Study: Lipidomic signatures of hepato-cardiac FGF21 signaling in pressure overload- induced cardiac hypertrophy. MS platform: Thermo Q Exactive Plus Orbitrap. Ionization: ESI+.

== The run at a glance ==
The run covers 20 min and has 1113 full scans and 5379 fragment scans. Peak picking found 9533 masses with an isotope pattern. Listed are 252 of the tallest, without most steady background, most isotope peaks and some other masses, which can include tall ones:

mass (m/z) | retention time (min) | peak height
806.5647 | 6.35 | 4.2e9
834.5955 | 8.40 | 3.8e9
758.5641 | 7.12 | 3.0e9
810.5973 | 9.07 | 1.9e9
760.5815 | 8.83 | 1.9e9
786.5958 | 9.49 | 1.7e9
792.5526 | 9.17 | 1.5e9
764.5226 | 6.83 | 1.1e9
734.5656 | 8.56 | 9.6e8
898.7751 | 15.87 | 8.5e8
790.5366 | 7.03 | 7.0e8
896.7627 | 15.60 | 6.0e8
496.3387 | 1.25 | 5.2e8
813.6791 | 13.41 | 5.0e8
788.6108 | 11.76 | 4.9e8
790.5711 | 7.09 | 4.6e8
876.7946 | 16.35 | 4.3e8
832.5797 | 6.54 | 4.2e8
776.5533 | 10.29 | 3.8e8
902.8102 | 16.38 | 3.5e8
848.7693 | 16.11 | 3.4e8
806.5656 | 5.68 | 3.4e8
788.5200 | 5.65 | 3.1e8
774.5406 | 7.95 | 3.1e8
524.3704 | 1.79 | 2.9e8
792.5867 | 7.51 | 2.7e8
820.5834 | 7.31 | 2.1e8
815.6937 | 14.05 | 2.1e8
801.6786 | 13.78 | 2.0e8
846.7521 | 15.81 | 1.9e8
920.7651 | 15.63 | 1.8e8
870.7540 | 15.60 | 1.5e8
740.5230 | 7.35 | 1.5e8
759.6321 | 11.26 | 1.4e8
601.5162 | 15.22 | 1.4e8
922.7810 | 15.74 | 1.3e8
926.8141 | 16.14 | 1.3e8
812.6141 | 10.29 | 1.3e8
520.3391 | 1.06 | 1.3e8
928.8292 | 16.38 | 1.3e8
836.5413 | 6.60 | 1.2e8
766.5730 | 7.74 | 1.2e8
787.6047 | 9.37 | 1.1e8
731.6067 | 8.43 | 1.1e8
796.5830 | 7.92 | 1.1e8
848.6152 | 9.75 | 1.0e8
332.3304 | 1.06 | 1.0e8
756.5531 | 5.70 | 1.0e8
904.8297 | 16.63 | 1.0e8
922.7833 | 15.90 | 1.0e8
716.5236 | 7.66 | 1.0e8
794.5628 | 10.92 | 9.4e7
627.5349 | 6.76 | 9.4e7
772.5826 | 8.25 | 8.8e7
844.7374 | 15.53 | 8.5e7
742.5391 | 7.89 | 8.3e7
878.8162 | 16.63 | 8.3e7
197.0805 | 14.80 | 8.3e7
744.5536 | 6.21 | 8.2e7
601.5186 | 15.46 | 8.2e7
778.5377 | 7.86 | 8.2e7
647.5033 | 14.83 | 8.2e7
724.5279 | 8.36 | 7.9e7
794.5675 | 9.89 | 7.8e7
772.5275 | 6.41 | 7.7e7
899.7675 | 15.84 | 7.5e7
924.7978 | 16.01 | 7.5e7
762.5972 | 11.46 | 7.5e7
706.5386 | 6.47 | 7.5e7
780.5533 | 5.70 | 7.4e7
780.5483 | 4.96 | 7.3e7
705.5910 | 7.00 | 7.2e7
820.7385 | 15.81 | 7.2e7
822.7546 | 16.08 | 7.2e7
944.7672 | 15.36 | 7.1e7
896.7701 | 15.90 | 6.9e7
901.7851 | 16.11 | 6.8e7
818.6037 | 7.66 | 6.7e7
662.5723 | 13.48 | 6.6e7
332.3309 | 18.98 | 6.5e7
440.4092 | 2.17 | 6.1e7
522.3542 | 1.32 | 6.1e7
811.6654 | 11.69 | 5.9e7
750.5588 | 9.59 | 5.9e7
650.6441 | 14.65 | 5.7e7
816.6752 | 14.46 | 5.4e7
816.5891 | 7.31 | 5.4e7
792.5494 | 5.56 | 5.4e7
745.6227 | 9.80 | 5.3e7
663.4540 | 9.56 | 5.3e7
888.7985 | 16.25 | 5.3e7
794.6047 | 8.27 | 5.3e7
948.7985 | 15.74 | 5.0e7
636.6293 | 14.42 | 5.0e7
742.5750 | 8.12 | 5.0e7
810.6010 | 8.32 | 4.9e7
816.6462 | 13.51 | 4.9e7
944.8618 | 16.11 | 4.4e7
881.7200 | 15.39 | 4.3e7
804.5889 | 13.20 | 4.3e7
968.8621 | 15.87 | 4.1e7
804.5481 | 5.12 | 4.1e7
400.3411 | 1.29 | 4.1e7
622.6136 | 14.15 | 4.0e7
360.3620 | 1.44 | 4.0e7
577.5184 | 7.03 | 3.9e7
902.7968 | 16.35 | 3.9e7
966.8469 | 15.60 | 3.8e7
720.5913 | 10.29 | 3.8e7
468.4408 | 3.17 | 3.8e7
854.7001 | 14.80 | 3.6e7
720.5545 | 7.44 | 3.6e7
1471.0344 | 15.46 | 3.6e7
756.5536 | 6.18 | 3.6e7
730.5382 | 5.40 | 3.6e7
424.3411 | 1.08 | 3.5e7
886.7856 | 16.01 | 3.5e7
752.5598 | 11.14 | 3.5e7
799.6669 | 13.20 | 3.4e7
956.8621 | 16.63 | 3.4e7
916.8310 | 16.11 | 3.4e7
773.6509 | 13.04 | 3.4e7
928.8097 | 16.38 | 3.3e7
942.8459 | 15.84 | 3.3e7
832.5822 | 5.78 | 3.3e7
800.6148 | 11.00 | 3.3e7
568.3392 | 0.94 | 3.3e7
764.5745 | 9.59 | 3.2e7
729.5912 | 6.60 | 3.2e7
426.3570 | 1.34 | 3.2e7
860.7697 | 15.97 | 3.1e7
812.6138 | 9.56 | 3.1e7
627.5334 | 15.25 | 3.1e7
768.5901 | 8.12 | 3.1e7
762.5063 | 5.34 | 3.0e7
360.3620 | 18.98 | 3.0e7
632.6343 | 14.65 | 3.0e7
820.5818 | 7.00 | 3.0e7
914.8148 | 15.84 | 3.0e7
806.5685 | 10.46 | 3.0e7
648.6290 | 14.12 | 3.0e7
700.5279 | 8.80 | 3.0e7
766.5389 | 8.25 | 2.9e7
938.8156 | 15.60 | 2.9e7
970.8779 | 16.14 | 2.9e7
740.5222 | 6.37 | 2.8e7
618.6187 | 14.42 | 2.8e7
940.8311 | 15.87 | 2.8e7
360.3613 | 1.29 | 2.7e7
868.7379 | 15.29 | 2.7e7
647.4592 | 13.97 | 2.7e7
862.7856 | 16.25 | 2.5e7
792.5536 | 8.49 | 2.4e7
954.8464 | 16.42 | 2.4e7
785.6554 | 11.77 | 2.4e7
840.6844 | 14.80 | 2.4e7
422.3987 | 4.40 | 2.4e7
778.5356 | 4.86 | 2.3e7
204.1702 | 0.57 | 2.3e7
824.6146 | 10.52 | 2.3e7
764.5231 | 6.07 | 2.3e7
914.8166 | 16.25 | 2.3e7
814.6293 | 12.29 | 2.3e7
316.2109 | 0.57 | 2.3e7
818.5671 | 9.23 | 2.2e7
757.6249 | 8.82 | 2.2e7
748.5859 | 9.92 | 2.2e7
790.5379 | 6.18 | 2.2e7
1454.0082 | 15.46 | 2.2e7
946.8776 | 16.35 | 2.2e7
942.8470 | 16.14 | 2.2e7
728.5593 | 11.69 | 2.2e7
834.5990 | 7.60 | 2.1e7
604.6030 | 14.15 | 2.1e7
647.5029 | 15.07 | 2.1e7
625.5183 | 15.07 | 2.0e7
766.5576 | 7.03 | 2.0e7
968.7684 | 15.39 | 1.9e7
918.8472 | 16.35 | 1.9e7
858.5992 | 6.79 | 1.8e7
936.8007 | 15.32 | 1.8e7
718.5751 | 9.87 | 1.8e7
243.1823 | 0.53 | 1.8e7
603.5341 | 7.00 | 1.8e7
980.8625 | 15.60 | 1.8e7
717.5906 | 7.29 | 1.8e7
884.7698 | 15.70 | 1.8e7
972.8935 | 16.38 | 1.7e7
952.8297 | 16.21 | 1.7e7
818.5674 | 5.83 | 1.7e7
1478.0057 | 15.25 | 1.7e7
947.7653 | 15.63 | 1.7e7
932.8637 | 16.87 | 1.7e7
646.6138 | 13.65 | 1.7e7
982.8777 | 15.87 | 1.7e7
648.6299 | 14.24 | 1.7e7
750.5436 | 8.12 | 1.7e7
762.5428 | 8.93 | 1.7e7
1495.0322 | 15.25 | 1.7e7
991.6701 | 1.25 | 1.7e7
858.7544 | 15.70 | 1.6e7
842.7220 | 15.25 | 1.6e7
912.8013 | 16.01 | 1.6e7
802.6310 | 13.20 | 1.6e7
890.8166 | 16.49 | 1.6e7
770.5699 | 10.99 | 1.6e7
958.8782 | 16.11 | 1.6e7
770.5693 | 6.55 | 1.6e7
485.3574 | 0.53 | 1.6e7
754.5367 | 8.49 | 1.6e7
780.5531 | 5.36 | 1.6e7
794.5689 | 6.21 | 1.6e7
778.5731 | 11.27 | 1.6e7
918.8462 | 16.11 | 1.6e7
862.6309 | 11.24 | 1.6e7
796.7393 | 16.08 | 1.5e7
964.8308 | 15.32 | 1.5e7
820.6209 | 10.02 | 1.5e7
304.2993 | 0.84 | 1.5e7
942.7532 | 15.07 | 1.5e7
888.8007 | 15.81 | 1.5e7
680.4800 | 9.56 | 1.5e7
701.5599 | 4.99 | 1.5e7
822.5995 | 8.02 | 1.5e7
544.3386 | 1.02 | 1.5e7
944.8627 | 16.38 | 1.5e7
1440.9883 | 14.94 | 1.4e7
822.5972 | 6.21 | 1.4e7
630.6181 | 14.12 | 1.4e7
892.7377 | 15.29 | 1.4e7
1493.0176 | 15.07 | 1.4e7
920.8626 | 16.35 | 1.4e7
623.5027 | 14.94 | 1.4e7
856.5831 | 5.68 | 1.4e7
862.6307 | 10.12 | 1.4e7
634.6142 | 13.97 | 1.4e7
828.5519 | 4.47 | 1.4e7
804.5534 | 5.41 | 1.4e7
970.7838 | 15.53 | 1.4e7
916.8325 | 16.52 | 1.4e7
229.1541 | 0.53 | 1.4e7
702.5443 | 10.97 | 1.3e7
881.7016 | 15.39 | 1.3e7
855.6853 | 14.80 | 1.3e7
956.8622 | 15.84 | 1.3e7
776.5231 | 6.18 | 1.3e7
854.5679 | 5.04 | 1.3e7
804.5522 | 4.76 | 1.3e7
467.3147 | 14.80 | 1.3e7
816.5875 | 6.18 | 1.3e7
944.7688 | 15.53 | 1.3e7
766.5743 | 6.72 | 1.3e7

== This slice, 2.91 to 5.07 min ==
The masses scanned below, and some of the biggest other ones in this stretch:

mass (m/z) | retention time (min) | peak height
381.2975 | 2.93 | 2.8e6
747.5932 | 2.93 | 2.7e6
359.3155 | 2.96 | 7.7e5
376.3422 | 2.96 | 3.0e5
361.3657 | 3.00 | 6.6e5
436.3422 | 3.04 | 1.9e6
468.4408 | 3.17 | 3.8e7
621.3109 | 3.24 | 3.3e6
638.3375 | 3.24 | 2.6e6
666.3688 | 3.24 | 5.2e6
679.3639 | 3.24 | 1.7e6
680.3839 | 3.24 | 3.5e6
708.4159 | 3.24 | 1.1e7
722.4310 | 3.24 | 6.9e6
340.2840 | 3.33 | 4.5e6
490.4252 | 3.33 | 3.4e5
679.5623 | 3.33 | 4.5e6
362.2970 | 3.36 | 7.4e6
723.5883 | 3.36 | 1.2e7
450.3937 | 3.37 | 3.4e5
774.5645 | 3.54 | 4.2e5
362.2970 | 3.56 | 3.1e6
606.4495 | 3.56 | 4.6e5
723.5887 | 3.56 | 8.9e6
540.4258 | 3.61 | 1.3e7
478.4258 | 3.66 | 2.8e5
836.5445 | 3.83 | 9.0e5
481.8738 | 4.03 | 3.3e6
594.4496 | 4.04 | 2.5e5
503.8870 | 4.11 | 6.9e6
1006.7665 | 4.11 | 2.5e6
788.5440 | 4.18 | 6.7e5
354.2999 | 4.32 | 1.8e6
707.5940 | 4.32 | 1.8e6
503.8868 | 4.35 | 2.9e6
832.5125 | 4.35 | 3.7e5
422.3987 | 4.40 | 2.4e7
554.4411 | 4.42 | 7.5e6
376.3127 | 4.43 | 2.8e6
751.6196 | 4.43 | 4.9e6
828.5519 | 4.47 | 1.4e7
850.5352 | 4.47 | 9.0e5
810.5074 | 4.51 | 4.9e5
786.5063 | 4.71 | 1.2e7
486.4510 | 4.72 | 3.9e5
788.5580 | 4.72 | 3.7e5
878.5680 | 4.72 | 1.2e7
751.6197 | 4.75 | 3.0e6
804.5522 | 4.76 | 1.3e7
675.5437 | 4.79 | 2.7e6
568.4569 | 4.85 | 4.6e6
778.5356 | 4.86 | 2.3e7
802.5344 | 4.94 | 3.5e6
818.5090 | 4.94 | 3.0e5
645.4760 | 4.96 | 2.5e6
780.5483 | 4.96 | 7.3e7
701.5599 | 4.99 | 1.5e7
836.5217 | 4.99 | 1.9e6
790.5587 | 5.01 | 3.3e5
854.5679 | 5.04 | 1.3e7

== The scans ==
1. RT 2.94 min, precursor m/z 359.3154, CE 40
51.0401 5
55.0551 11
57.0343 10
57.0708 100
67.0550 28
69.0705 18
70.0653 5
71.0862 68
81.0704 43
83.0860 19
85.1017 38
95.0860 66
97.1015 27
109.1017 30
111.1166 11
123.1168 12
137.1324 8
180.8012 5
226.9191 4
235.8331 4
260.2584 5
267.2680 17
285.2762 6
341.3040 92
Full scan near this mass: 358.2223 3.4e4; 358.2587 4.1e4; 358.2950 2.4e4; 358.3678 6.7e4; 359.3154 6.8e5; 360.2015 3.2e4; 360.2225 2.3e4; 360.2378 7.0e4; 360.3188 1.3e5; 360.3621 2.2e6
[M+H]+ of MG 18:0, C21H42O4; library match, given at the level the spectrum supports. (monoacylglycerol).
Annotated peaks: m/z 55.0551 C4H7+; m/z 57.0343 C3H5O+; m/z 57.0708 C4H9+; m/z 67.0550 C5H7+; m/z 69.0705 C5H9+; m/z 71.0862 C5H11+; m/z 81.0704 C6H9+; m/z 83.0860 C6H11+; m/z 85.1017 C6H13+; m/z 95.0860 C7H11+; m/z 97.1015 C7H13+; m/z 109.1017 C8H13+; m/z 111.1166 C8H15+; m/z 123.1168 C9H15+; m/z 137.1324 C10H17+; m/z 267.2680 C18H35O+ (C3H8O3 lost); m/z 341.3040 C21H41O3+ (H2O lost)

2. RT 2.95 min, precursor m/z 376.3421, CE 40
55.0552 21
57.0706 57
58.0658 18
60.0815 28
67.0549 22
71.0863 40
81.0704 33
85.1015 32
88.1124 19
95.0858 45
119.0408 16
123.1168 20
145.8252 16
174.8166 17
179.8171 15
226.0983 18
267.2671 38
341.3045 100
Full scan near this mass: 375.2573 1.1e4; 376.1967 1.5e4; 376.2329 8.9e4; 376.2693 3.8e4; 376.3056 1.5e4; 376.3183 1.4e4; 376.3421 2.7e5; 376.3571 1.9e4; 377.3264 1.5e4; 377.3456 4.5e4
Comes out with scan 1, and the two masses fit one molecule, C21H42O4, as [M+H]+ there and [M+NH4]+ here. That would make the ion C21H46NO4+.
Annotated peaks: m/z 55.0552 C4H7+; m/z 57.0706 C4H9+; m/z 67.0549 C5H7+; m/z 71.0863 C5H11+; m/z 81.0704 C6H9+; m/z 85.1015 C6H13+; m/z 95.0858 C7H11+; m/z 123.1168 C9H15+; m/z 341.3045 C21H41O3+ (H2O + NH3 lost)

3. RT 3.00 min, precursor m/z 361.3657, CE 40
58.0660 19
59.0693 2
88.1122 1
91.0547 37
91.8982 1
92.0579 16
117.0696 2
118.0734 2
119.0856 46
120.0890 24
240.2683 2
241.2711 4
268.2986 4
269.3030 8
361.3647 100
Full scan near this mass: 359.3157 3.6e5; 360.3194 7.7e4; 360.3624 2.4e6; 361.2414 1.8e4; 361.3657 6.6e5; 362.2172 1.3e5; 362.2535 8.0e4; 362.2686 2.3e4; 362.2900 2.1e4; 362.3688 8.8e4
Likely formula C25H46N ([M]+, ion C25H46N+). (p = 0.90) Likely class: Benzene and substituted derivatives. The selected precursor is its M+1 isotope peak.

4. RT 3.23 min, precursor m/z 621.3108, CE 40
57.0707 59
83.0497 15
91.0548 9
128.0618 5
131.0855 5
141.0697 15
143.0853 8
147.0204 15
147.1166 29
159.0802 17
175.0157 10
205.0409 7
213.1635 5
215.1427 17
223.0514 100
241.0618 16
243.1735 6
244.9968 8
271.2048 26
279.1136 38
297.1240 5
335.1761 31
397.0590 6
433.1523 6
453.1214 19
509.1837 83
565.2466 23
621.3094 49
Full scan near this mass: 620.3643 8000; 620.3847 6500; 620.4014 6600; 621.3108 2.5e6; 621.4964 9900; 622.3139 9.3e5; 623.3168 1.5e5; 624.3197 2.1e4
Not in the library, but it fragments like Bis (2,4-di-tert-butylphenyl) pentaerythritol diphosphite (CC(C)(C)c1ccc(OP2OCC3(CO2)COP(Oc2ccc(C(C)(C)C)cc2C(C)(C)C)OC3)c(C(C)(C)C)c1) offset by +15.9949 = +O. Ion C33H51O7P2+, neutral C33H50O7P2. Likely change: an extra oxygen (hydroxylated or oxidized form). The link is tentative.
Annotated peaks: m/z 57.0707 C4H9+; m/z 83.0497 C5H7O+; m/z 91.0548 C7H7+; m/z 131.0855 C10H11+; m/z 141.0697 C11H9+; m/z 143.0853 C11H11+; m/z 147.0204 C5H8O3P+; m/z 147.1166 C11H15+; m/z 159.0802 C11H11O+; m/z 175.0157 C6H8O4P+; m/z 213.1635 C16H21+; m/z 215.1427 C15H19O+; m/z 241.0618 C11H14O4P+; m/z 271.2048 C19H27O+; m/z 453.1214 C21H27O7P2+ (C12H24 lost); m/z 509.1837 C25H35O7P2+ (C8H16 lost); m/z 621.3094 precursor

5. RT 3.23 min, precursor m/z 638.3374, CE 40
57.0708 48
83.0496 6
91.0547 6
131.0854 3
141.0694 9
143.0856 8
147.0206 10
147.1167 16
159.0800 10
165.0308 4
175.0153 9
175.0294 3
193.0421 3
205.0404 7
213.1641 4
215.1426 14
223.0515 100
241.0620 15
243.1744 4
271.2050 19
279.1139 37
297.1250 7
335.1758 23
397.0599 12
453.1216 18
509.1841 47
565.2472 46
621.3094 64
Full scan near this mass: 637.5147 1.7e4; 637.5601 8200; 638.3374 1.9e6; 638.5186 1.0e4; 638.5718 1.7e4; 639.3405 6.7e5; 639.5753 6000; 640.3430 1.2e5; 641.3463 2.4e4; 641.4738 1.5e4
Tentatively CC(C)(C)c1ccc(OP2OCC3(CO2)COP(=O)(Oc2ccc(C(C)(C)C)cc2C(C)(C)C)OC3)c(C(C)(C)C)c1 (C33H50O7P2, [M+NH4]+). (p = 0.55).
Structure candidates for C33H50O7P2 [M+NH4]+, most likely first: CC(C)(C)c1ccc(OP2OCC3(CO2)COP(=O)(Oc2ccc(C(C)(C)C)cc2C(C)(C)C)OC3)c(C(C)(C)C)c1: 55%; not listed: 45%
Annotated peaks: m/z 57.0708 C4H9+; m/z 83.0496 C5H7O+; m/z 91.0547 C7H7+; m/z 141.0694 C11H9+; m/z 143.0856 C11H11+; m/z 147.0206 C5H8O3P+; m/z 147.1167 C11H15+; m/z 159.0800 C11H11O+; m/z 175.0153 C6H8O4P+; m/z 205.0404 C4H15O5P2+; m/z 213.1641 C16H21+; m/z 215.1426 C15H19O+; m/z 241.0620 C11H14O4P+; m/z 243.1744 C17H23O+; m/z 271.2050 C19H27O+; m/z 297.1250 C15H22O4P+; m/z 335.1758 C12H33O6P2+; m/z 397.0599 C17H19O7P2+; m/z 453.1216 C21H27O7P2+ (C12H27N lost); m/z 509.1841 C25H35O7P2+ (C8H19N lost); m/z 565.2472 C29H43O7P2+ (C4H11N lost); m/z 621.3094 C33H51O7P2+ (NH3 lost)

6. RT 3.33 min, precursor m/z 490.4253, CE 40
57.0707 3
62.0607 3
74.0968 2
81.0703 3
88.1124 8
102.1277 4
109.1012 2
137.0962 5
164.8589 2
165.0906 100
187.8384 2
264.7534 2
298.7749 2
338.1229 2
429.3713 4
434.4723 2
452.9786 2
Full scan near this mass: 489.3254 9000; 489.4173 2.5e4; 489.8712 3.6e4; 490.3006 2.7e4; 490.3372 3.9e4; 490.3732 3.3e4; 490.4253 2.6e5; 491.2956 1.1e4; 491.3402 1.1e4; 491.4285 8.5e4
Ion formula C31H56NO3+; adduct and structure open. (p = 0.96). Likely class: Prenol lipids.
Annotated peaks: m/z 88.1124 C5H14N+; m/z 137.0962 C9H13O+; m/z 165.0906 C10H13O2+

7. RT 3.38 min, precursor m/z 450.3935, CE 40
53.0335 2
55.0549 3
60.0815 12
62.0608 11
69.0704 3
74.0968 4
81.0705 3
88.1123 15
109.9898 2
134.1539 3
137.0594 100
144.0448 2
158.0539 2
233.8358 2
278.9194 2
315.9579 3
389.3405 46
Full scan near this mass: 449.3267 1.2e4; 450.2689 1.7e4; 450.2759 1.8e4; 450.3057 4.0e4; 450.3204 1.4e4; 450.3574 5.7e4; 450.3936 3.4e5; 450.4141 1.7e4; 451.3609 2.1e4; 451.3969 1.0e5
Ion formula C28H52NO3+; adduct and structure open. (p = 0.93).
Annotated peaks: m/z 60.0815 C3H10N+; m/z 62.0608 C2H8NO+; m/z 88.1123 C5H14N+; m/z 137.0594 C8H9O2+; m/z 389.3405 C26H45O2+ (C2H7NO lost)

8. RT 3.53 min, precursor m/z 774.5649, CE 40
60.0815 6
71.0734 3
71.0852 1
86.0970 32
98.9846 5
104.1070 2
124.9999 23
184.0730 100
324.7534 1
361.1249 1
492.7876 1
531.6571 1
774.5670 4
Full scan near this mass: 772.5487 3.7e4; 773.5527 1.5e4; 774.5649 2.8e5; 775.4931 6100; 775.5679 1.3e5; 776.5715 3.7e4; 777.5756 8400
Ion formula C42H81NO9P+; adduct and structure open. (p = 0.95). Likely class: Glycerophospholipids.
Annotated peaks: m/z 60.0815 C3H10N+; m/z 86.0970 C5H12N+; m/z 98.9846 H4O4P+; m/z 124.9999 C2H6O4P+; m/z 774.5670 precursor

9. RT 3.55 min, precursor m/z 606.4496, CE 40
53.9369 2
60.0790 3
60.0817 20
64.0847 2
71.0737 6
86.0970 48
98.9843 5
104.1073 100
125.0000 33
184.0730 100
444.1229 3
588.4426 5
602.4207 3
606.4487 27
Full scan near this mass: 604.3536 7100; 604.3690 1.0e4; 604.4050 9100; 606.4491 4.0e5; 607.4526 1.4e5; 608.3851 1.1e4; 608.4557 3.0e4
Fragments are those of a lysophosphatidylcholine. Mass fits LPC 24:1, C32H64NO7P, as [M+H]+. The chain is known only by its carbons and double bonds.
Annotated peaks: m/z 60.0817 C3H10N+; m/z 86.0970 C5H12N+; m/z 98.9843 H4O4P+; m/z 104.1073 C5H14NO+; m/z 125.0000 C2H6O4P+; m/z 588.4426 C32H63NO6P+ (H2O lost); m/z 606.4487 precursor

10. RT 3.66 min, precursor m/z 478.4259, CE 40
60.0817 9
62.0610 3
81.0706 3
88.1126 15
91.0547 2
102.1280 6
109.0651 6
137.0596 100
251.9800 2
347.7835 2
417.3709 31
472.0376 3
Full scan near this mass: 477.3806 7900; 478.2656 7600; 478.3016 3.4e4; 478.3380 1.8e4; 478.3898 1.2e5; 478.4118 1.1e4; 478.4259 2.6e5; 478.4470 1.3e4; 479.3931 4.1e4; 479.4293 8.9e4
Best ion formula, uncertain: C30H56NO3+. (p = 0.77).
Annotated peaks: m/z 60.0817 C3H10N+; m/z 88.1126 C5H14N+; m/z 102.1280 C6H16N+; m/z 109.0651 C7H9O+; m/z 137.0596 C8H9O2+

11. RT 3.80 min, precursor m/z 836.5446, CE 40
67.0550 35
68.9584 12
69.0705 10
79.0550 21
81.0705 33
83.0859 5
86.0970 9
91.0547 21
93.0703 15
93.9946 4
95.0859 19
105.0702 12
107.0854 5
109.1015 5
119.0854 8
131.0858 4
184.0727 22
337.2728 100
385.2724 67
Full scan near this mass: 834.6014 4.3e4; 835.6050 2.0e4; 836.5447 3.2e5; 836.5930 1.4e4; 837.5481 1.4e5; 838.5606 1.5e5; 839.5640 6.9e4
Ion formula C46H79NO10P+; adduct and structure open. (p = 0.98). Likely class: Glycerophospholipids.
Annotated peaks: m/z 67.0550 C5H7+; m/z 69.0705 C5H9+; m/z 79.0550 C6H7+; m/z 81.0705 C6H9+; m/z 83.0859 C6H11+; m/z 86.0970 C5H12N+; m/z 91.0547 C7H7+; m/z 93.0703 C7H9+; m/z 95.0859 C7H11+; m/z 105.0702 C8H9+; m/z 107.0854 C8H11+; m/z 109.1015 C8H13+; m/z 119.0854 C9H11+; m/z 131.0858 C10H11+; m/z 337.2728 C21H37O3+; m/z 385.2724 C18H42O6P+

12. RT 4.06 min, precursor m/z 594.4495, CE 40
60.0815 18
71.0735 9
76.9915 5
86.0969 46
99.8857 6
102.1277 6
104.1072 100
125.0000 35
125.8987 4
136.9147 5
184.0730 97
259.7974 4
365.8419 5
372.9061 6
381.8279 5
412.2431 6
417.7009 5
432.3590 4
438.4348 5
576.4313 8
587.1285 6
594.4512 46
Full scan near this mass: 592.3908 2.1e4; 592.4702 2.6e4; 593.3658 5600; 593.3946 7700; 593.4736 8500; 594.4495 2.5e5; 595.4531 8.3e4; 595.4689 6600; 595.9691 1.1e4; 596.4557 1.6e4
Level 3: LPC 23:0 | C31H64NO7P | [M+H]+. The spectrum gives chain length, not branching or attachment site.
Annotated peaks: m/z 60.0815 C3H10N+; m/z 86.0969 C5H12N+; m/z 102.1277 C6H16N+; m/z 104.1072 C5H14NO+; m/z 125.0000 C2H6O4P+; m/z 432.3590 C24H51NO3P+ (C7H14O4 lost); m/z 594.4512 precursor

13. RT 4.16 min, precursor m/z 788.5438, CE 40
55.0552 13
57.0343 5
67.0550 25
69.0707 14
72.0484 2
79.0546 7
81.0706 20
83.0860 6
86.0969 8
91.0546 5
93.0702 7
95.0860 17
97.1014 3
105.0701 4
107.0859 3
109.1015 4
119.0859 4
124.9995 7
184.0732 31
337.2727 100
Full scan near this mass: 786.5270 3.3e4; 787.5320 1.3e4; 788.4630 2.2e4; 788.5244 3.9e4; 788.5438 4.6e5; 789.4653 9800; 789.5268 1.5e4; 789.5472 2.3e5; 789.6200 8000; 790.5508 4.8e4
[M+H]+ of PS 36:2, C42H78NO10P. (p = 0.97).
Annotated peaks: m/z 55.0552 C4H7+; m/z 57.0343 C3H5O+; m/z 67.0550 C5H7+; m/z 69.0707 C5H9+; m/z 79.0546 C6H7+; m/z 81.0706 C6H9+; m/z 83.0860 C6H11+; m/z 86.0969 C5H12N+; m/z 91.0546 C7H7+; m/z 93.0702 C7H9+; m/z 95.0860 C7H11+; m/z 109.1015 C8H13+; m/z 119.0859 C9H11+; m/z 124.9995 C2H6O4P+; m/z 337.2727 C21H37O3+

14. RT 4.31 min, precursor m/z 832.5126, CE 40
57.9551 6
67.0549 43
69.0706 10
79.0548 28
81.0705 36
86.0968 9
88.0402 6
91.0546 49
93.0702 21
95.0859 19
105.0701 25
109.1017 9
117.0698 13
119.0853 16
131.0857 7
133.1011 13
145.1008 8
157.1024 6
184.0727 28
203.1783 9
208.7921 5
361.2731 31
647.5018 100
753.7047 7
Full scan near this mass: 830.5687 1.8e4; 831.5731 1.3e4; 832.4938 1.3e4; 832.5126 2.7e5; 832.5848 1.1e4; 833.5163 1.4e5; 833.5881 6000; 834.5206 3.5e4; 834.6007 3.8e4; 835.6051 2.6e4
Lipid: PS 40:8 (C46H74NO10P, [M+H]+).
Annotated peaks: m/z 67.0549 C5H7+; m/z 69.0706 C5H9+; m/z 79.0548 C6H7+; m/z 81.0705 C6H9+; m/z 88.0402 C3H6NO2+; m/z 91.0546 C7H7+; m/z 93.0702 C7H9+; m/z 95.0859 C7H11+; m/z 105.0701 C8H9+; m/z 109.1017 C8H13+; m/z 117.0698 C9H9+; m/z 119.0853 C9H11+; m/z 131.0857 C10H11+; m/z 133.1011 C10H13+; m/z 145.1008 C11H13+; m/z 157.1024 C12H13+; m/z 361.2731 C23H37O3+

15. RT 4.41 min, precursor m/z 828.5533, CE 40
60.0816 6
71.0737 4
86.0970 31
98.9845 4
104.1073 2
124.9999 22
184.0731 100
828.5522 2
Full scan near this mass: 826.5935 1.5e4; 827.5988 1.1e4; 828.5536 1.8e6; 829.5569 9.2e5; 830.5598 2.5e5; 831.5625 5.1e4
Level 3: PC 40:9 | C48H78NO8P | [M+H]+. Sum composition; the individual chains are not resolved.
Annotated peaks: m/z 60.0816 C3H10N+; m/z 86.0970 C5H12N+; m/z 98.9845 H4O4P+; m/z 124.9999 C2H6O4P+; m/z 828.5522 precursor

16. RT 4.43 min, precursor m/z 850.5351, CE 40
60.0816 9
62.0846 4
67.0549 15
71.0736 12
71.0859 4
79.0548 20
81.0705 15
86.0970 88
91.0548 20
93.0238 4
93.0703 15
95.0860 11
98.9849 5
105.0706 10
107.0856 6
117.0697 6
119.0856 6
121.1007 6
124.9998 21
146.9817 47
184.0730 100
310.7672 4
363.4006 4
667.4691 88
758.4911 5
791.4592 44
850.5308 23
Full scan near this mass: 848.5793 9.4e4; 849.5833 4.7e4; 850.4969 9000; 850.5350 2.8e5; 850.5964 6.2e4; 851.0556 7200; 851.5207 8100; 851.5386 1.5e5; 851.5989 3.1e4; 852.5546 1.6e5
Elutes with scan 15, and together they fit one molecule, C48H78NO8P, as [M+H]+ there and [M+Na]+ here. So this ion is probably C48H78NNaO8P+.
Annotated peaks: m/z 60.0816 C3H10N+; m/z 67.0549 C5H7+; m/z 71.0859 C5H11+; m/z 79.0548 C6H7+; m/z 81.0705 C6H9+; m/z 86.0970 C5H12N+; m/z 91.0548 C7H7+; m/z 93.0703 C7H9+; m/z 95.0860 C7H11+; m/z 105.0706 C8H9+; m/z 107.0856 C8H11+; m/z 117.0697 C9H9+; m/z 119.0856 C9H11+; m/z 121.1007 C9H13+; m/z 146.9817 C2H5NaO4P+; m/z 363.4006 C26H51+; m/z 850.5308 precursor

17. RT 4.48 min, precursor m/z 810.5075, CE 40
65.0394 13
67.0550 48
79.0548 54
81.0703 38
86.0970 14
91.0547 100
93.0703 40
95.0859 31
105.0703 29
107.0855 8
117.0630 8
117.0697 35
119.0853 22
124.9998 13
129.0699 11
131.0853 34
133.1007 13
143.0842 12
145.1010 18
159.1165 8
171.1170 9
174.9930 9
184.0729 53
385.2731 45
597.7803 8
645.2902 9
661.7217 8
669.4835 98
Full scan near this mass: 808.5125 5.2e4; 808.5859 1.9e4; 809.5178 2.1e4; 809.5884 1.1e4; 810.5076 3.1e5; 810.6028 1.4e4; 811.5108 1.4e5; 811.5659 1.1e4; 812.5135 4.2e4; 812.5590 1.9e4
Ion formula C47H73NO8P+; adduct and structure open. (p = 0.97). Likely class: Glycerophospholipids.
Annotated peaks: m/z 65.0394 C5H5+; m/z 67.0550 C5H7+; m/z 79.0548 C6H7+; m/z 81.0703 C6H9+; m/z 86.0970 C5H12N+; m/z 91.0547 C7H7+; m/z 93.0703 C7H9+; m/z 95.0859 C7H11+; m/z 105.0703 C8H9+; m/z 107.0855 C8H11+; m/z 117.0697 C9H9+; m/z 119.0853 C9H11+; m/z 124.9998 C2H6O4P+; m/z 129.0699 C10H9+; m/z 131.0853 C10H11+; m/z 133.1007 C10H13+; m/z 145.1010 C11H13+; m/z 159.1165 C12H15+; m/z 171.1170 C13H15+

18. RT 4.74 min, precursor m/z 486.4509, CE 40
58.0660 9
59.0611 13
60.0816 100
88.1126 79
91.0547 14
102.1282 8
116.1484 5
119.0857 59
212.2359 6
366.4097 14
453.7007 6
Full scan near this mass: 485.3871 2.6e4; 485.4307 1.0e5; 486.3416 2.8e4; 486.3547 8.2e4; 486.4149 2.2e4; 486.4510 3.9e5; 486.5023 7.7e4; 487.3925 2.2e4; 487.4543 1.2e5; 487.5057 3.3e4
The ion is best explained as C29H60NO4+.
Annotated peaks: m/z 58.0660 C3H8N+; m/z 60.0816 C3H10N+; m/z 88.1126 C5H14N+; m/z 91.0547 C7H7+; m/z 102.1282 C6H16N+; m/z 119.0857 C9H11+; m/z 366.4097 C25H52N+ (C4H8O4 lost)

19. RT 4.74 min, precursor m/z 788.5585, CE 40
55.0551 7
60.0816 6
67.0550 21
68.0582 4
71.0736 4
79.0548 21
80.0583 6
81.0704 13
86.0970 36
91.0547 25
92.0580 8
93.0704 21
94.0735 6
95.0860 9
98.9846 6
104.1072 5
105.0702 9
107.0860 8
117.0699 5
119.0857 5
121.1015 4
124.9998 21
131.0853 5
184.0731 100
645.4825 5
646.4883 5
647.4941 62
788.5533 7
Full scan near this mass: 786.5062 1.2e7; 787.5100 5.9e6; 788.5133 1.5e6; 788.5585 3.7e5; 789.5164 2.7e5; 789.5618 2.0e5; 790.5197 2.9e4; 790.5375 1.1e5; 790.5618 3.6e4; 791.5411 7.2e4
Best ion formula, uncertain: C46H79NO7P+. (p = 0.60) The spectrum may be mixed.
Annotated peaks: m/z 55.0551 C4H7+; m/z 60.0816 C3H10N+; m/z 67.0550 C5H7+; m/z 79.0548 C6H7+; m/z 81.0704 C6H9+; m/z 86.0970 C5H12N+; m/z 91.0547 C7H7+; m/z 93.0704 C7H9+; m/z 95.0860 C7H11+; m/z 98.9846 H4O4P+; m/z 104.1072 C5H14NO+; m/z 105.0702 C8H9+; m/z 107.0860 C8H11+; m/z 117.0699 C9H9+; m/z 119.0857 C9H11+; m/z 121.1015 C9H13+; m/z 124.9998 C2H6O4P+; m/z 131.0853 C10H11+; m/z 788.5533 precursor

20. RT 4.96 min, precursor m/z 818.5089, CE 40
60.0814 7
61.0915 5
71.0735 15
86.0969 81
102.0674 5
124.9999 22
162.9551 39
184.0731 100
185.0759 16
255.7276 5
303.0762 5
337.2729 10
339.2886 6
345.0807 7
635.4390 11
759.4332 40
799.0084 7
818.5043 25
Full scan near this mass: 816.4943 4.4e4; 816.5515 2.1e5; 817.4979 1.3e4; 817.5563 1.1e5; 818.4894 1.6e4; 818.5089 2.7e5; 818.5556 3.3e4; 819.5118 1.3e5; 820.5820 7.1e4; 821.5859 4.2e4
Best ion formula, uncertain: C44H78KNO8P+. This ion alone may not settle the call. (p = 0.69).
Annotated peaks: m/z 60.0814 C3H10N+; m/z 86.0969 C5H12N+; m/z 303.0762 C11H21KO5P+; m/z 337.2729 C21H37O3+; m/z 339.2886 C21H39O3+; m/z 818.5043 precursor

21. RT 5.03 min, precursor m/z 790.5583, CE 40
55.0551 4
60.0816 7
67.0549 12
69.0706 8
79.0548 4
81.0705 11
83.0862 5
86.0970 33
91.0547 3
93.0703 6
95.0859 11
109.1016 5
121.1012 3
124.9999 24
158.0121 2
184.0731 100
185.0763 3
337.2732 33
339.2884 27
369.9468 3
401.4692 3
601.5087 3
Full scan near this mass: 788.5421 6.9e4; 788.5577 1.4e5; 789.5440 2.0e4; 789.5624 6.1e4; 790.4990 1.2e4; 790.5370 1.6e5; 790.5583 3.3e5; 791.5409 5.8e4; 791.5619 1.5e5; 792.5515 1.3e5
Best ion formula, uncertain: C42H81NO10P+. The call may need more than this one scan. (p = 0.63).
Annotated peaks: m/z 55.0551 C4H7+; m/z 60.0816 C3H10N+; m/z 67.0549 C5H7+; m/z 69.0706 C5H9+; m/z 81.0705 C6H9+; m/z 83.0862 C6H11+; m/z 86.0970 C5H12N+; m/z 93.0703 C7H9+; m/z 95.0859 C7H11+; m/z 109.1016 C8H13+; m/z 124.9999 C2H6O4P+; m/z 337.2732 C21H37O3+; m/z 339.2884 C21H39O3+

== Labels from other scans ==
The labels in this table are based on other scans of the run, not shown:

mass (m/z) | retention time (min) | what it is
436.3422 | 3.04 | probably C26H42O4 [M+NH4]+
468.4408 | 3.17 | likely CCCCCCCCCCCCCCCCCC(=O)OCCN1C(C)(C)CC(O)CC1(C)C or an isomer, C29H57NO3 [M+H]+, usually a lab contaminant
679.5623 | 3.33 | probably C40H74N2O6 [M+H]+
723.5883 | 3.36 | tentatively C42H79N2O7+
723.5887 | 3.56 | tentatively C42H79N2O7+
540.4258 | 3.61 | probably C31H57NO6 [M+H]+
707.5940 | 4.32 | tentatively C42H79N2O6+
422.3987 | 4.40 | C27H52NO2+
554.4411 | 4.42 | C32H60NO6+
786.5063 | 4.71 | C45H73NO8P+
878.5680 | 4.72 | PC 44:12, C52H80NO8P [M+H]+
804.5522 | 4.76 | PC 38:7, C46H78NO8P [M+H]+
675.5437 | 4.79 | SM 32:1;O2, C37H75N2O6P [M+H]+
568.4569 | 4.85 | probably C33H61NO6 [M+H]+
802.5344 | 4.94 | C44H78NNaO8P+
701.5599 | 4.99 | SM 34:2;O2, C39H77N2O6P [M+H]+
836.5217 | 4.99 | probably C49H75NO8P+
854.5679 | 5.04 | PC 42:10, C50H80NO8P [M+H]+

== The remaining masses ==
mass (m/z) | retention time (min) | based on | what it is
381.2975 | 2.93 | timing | probably [M+Na]+ of the molecule that gives 359.3155 (putatively MG 18:0)
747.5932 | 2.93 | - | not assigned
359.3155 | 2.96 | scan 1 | putatively MG 18:0, C21H42O4 [M+H]+
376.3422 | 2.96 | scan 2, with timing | probably [M+NH4]+ of the molecule that gives 359.3155 (putatively MG 18:0)
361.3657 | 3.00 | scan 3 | perhaps an isotope peak of C25H46N+
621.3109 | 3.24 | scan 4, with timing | probably [M+H]+ of the molecule that gives 638.3375 (C33H50O7P2), usually a lab contaminant
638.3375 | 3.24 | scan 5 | tentatively CC(C)(C)c1ccc(OP2OCC3(CO2)COP(=O)(Oc2ccc(C(C)(C)C)cc2C(C)(C)C)OC3)c(C(C)(C)C)c1, C33H50O7P2 [M+NH4]+, usually a lab contaminant
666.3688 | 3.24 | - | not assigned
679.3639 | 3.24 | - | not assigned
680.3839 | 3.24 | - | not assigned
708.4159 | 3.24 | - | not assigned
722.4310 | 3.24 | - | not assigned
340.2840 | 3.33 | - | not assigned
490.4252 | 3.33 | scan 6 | C31H56NO3+
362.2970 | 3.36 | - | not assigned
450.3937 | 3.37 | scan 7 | C28H52NO3+
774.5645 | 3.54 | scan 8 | C42H81NO9P+
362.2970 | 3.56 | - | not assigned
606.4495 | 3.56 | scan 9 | LPC 24:1, C32H64NO7P [M+H]+
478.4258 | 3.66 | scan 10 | tentatively C30H56NO3+
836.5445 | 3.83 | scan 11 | C46H79NO10P+
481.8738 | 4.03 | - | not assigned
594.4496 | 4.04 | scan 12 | LPC 23:0, C31H64NO7P [M+H]+
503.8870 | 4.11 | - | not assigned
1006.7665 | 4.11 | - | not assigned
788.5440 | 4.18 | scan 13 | PS 36:2, C42H78NO10P [M+H]+
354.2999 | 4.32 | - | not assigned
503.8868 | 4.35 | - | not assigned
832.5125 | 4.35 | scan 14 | PS 40:8, C46H74NO10P [M+H]+
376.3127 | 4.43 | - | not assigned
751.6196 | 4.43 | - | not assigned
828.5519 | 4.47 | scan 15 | PC 40:9, C48H78NO8P [M+H]+
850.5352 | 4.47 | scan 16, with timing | probably [M+Na]+ of the molecule that gives 828.5519 (PC 40:9)
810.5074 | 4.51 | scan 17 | C47H73NO8P+
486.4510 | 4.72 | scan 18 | C29H60NO4+
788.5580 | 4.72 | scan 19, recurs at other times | tentatively C46H79NO7P+ (the spectrum may be mixed) (perhaps background, or a peak's tail)
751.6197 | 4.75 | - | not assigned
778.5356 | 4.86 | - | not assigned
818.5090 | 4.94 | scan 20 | tentatively C44H78KNO8P+
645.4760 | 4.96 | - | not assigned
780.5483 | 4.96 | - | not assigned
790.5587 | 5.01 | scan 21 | tentatively C42H81NO10P+

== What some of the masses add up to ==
- At 2.96 min, 3 masses probably come from one molecule, putatively MG 18:0 (C21H42O4): 359.3155 [M+H]+, 381.2975 [M+Na]+ and 376.3422 [M+NH4]+.
- At 3.24 min, 2 masses probably come from one molecule, tentatively CC(C)(C)c1ccc(OP2OCC3(CO2)COP(=O)(Oc2ccc(C(C)(C)C)cc2C(C)(C)C)OC3)c(C(C)(C)C)c1 (C33H50O7P2), usually a lab contaminant: 638.3375 [M+NH4]+ and 621.3109 [M+H]+.
- At 4.47 min, 2 masses probably come from one molecule, PC 40:9 (C48H78NO8P): 828.5519 [M+H]+ and 850.5352 [M+Na]+.